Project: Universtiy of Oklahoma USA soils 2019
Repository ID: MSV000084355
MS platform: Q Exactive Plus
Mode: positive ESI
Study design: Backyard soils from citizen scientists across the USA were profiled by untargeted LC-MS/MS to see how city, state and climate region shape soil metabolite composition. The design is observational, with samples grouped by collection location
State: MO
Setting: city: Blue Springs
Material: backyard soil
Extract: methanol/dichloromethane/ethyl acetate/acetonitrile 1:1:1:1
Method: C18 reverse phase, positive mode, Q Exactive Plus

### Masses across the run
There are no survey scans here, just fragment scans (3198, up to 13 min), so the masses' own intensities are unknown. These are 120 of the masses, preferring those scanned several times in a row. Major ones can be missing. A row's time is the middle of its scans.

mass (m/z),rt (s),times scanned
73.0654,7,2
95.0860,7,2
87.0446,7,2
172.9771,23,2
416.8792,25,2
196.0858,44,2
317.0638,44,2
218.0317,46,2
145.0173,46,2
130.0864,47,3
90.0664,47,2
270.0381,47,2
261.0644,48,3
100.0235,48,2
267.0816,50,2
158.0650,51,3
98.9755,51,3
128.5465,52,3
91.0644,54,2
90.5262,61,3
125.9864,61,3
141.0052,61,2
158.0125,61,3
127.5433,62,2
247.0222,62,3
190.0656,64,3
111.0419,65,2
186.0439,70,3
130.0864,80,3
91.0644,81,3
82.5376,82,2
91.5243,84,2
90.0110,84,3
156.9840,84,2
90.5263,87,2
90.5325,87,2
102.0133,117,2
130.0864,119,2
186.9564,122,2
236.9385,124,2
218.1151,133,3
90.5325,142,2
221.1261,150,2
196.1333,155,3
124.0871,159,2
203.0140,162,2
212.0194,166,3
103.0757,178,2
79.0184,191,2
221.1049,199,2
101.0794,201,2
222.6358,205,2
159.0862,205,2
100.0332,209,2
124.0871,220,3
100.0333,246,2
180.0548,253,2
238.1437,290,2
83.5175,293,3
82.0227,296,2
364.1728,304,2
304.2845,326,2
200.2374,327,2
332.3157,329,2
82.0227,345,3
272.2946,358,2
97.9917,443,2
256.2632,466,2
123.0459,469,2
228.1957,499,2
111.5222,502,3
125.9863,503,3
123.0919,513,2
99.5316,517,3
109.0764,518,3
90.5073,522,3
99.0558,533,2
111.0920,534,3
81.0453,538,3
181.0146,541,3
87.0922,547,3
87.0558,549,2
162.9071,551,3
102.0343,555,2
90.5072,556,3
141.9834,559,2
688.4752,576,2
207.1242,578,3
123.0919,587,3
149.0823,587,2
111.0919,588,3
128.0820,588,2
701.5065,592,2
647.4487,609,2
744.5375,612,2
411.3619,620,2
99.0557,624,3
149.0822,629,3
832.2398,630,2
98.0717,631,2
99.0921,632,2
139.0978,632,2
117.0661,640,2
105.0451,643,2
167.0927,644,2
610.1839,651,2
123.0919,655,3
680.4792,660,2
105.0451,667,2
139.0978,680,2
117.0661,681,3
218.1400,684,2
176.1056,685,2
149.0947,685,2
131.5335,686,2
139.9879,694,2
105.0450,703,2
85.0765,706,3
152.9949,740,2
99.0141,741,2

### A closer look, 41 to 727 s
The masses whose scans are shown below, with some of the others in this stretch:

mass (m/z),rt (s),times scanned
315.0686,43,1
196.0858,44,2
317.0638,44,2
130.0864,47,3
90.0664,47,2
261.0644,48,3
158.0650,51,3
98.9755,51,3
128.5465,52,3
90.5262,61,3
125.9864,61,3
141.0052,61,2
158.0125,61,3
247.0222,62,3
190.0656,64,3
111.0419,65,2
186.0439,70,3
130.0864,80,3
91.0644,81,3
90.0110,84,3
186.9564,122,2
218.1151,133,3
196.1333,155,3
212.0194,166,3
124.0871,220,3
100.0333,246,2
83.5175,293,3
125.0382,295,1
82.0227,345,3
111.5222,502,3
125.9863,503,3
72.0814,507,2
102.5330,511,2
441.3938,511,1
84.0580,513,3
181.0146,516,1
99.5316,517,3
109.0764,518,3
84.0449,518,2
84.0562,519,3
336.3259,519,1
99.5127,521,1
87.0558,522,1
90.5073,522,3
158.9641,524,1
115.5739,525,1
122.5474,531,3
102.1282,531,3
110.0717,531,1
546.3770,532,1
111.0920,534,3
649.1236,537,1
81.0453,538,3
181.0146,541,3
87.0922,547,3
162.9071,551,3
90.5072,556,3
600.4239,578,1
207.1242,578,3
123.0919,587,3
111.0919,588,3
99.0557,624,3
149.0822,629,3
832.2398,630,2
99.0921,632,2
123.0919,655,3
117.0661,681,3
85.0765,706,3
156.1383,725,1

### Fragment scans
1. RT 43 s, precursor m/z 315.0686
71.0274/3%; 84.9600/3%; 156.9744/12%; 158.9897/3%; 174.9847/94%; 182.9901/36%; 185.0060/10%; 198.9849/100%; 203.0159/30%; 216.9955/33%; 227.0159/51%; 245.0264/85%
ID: Reads as iron adduct ion (FeC16H19O3+).

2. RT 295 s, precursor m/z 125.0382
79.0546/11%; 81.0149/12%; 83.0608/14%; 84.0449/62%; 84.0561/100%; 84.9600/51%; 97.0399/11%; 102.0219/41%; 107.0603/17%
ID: No annotation.

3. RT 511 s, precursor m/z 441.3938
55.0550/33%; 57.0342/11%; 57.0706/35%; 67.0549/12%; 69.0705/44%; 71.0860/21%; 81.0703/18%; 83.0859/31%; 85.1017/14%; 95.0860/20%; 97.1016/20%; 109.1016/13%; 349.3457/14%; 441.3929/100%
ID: Tentatively the lipid MG 24:1 (C27H52O4, [M+H]+).
Peak formulas, by exact mass:
55.0550 C4H7+
57.0342 C3H5O+
57.0706 C4H9+
67.0549 C5H7+
69.0705 C5H9+
71.0860 C5H11+
81.0703 C6H9+
83.0859 C6H11+
85.1017 C6H13+
95.0860 C7H11+
97.1016 C7H13+
109.1016 C8H13+
349.3457 C24H45O+ loss of C3H8O3
441.3929 C27H53O4+ precursor

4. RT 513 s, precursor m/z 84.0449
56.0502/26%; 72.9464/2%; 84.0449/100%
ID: The ion is C4H6NO+. This scan alone may not settle the call.
Peak formulas, by exact mass:
56.0502 C3H6N+ loss of CO
84.0449 C4H6NO+ precursor

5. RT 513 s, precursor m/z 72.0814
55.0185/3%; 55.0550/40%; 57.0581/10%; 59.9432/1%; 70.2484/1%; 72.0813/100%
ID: The ion is C4H10N+.
Peak formulas, by exact mass:
55.0550 C4H7+ loss of NH3
72.0813 C4H10N+ precursor

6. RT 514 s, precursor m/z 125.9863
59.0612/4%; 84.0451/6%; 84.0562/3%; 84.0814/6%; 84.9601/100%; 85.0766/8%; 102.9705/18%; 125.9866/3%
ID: Likely inorganic or metal-containing ion. This scan alone may not settle the call.

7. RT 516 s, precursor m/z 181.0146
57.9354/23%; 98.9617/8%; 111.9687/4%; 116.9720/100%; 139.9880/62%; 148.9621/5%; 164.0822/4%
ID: Likely inorganic or metal-containing ion.

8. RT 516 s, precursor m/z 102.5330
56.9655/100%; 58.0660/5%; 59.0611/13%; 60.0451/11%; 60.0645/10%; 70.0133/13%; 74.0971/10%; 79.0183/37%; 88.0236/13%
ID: Unknown.

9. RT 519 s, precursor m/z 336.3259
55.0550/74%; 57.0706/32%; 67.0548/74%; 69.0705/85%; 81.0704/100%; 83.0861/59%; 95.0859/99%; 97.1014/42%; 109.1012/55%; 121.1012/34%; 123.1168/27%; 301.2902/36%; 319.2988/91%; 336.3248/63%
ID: Tentatively the lipid FA 22:2 amide (C22H41NO, [M+H]+).
Peak formulas, by exact mass:
55.0550 C4H7+
57.0706 C4H9+
67.0548 C5H7+
69.0705 C5H9+
81.0704 C6H9+
83.0861 C6H11+
95.0859 C7H11+
97.1014 C7H13+
109.1012 C8H13+
121.1012 C9H13+
123.1168 C9H15+
301.2902 C22H37+ loss of H2O + NH3
319.2988 C22H39O+ loss of NH3
336.3248 C22H42NO+ precursor

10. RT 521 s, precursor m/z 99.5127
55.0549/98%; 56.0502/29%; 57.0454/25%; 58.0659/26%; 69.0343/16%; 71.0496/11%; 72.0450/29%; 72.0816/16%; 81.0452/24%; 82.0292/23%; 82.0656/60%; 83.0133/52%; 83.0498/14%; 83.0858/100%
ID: Unknown.

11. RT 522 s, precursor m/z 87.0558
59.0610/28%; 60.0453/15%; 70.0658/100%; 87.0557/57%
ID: The ion is C3H7N2O+. This scan alone may not settle the call.

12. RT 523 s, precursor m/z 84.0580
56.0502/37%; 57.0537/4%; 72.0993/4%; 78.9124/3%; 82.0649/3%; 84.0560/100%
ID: Ion C3H6N3+, likely [M+H]+ of C3H5N3; structure open.

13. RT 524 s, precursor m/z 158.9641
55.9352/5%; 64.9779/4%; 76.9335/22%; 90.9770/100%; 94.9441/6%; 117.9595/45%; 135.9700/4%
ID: Likely salt cluster ion.

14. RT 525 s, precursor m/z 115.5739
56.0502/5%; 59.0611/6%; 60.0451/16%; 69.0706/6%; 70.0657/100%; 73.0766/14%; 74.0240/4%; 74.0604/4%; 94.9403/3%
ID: Not annotated.

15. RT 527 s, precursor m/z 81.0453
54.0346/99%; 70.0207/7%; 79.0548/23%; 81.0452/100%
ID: Ion C4H5N2+, likely [M+H]+ of C4H4N2; structure open. This scan alone may not settle the call.
Chance of each structure for C4H4N2 [M+H]+:
0.14 Pyrimidine, c1cncnc1
0.10 Pyrazine, c1cnccn1
0.03 Pyridazine, c1ccnnc1
0.73 none of these
Peak formulas, by exact mass:
54.0346 C3H4N+ loss of HCN
81.0452 C4H5N2+ precursor

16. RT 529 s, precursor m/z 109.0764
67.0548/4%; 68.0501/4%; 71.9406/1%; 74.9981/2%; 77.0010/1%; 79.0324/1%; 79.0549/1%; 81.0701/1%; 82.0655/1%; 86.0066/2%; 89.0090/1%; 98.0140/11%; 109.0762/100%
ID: The ion is C6H9N2+.

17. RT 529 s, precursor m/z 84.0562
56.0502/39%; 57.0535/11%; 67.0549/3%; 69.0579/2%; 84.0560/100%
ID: Ion C3H6N3+, likely [M+H]+ of C3H5N3; structure open.

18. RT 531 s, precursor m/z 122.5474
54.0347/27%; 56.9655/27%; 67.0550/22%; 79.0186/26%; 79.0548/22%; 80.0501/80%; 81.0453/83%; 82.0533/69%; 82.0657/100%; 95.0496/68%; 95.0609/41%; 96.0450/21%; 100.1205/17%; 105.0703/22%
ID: Unassigned.

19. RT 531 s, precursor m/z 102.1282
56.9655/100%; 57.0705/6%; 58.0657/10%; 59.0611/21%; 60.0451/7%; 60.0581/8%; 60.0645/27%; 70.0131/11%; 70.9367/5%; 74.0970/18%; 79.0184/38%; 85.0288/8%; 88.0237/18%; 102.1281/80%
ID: Tentative composition C6H16N+. Much of the strong signal is not assigned to this ion.

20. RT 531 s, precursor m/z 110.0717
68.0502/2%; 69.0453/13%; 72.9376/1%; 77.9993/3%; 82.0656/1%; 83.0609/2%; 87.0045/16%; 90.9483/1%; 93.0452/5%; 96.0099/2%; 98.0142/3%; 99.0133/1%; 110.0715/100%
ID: Tentative composition C5H8N3+.

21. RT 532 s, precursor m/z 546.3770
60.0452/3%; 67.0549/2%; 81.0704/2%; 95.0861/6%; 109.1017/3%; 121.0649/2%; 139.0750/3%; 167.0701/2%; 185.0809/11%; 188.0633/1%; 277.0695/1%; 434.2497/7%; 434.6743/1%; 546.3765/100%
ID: Low-mass fragments fit 109.1017 C8H13+, 95.0861 C7H11+, 81.0704 C6H9+, 67.0549 C5H7+, 60.0452 C2H6NO+.

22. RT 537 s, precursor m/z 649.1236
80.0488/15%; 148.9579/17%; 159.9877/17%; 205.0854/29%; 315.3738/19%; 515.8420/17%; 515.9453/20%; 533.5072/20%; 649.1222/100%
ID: Likely inorganic or metal-containing ion.

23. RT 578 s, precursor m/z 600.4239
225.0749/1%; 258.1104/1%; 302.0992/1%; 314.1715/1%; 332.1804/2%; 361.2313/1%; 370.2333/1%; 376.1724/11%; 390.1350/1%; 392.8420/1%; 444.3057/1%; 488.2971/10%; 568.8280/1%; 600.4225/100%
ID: Tentative composition C34H59NNaO6+.
Peak formulas, by exact mass:
258.1104 C13H17NNaO3+
302.0992 C14H17NNaO5+
314.1715 C17H25NNaO3+
376.1724 C18H27NNaO6+
488.2971 C26H43NNaO6+
600.4225 C34H59NNaO6+ precursor

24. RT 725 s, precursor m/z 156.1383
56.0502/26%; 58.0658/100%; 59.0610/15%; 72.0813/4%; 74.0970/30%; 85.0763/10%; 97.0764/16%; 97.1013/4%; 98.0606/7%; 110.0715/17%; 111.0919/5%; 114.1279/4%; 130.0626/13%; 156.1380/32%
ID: Ion C9H18NO+, likely [M+H]+ of C9H17NO; structure open.
Chance of each structure for C9H17NO [M+H]+:
0.17 Triacetonamine, CC1(C)CC(=O)CC(C)(C)N1
0.17 3-methyl-N-(2-methylpropyl)but-2-enamide, CC(C)=CC(=O)NCC(C)C
0.66 none of these
Peak formulas, by exact mass:
56.0502 C3H6N+
58.0658 C3H8N+ loss of C6H10O
72.0813 C4H10N+ loss of C5H8O
74.0970 C4H12N+ loss of C5H6O
97.1013 C7H13+ loss of C2H5NO
98.0606 C5H8NO+ loss of C4H10
114.1279 C7H16N+ loss of C2H2O
156.1380 C9H18NO+ precursor

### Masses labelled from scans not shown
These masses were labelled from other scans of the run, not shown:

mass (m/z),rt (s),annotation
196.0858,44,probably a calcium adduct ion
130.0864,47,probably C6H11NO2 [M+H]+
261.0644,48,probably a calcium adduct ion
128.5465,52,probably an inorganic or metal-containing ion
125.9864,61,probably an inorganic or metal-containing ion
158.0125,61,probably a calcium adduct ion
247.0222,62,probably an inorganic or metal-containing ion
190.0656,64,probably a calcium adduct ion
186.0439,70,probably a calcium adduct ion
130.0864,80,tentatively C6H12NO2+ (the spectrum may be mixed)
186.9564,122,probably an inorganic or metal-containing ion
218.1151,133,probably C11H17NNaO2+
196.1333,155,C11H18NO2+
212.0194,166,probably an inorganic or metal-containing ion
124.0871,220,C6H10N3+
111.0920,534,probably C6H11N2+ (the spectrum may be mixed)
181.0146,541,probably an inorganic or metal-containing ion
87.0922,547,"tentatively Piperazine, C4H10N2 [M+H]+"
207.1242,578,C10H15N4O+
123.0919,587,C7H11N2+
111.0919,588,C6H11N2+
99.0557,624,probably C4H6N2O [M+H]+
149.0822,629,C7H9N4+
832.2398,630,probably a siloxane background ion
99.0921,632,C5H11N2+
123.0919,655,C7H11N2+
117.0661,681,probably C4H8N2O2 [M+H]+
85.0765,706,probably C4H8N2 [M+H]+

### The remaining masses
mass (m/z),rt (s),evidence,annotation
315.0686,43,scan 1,probably an iron adduct ion
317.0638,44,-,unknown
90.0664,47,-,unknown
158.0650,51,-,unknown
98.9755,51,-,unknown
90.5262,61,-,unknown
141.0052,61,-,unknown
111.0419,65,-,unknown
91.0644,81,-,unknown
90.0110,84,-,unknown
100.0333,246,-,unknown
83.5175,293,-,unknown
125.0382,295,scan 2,unknown
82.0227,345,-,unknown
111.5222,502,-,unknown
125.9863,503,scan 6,probably an inorganic or metal-containing ion
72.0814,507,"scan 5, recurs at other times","C4H10N+ (perhaps background, or a peak's tail)"
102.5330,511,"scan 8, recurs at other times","unknown (perhaps background, or a peak's tail)"
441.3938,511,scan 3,"tentatively MG 24:1, C27H52O4 [M+H]+"
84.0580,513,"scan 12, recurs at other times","probably C3H5N3 [M+H]+ (perhaps background, or a peak's tail)"
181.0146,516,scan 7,probably an inorganic or metal-containing ion
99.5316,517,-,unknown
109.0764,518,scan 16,probably C6H9N2+
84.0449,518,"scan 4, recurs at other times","probably C4H6NO+ (perhaps background, or a peak's tail)"
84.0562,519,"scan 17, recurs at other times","probably C3H5N3 [M+H]+ (perhaps background, or a peak's tail)"
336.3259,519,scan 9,"tentatively FA 22:2 amide, C22H41NO [M+H]+, usually a lab contaminant"
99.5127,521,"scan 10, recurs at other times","unknown (perhaps background, or a peak's tail)"
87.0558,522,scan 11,probably C3H7N2O+
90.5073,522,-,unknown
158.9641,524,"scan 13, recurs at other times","probably a salt cluster ion (perhaps background, or a peak's tail)"
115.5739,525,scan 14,unknown
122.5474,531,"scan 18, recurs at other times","unknown (perhaps background, or a peak's tail)"
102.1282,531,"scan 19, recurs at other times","tentatively C6H16N+ (the spectrum may be mixed) (perhaps background, or a peak's tail)"
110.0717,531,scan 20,tentatively C5H8N3+
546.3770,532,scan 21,unknown
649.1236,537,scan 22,probably an inorganic or metal-containing ion
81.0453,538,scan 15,probably C4H4N2 [M+H]+
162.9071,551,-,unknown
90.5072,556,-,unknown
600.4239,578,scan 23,tentatively C34H59NNaO6+
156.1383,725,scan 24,probably C9H17NO [M+H]+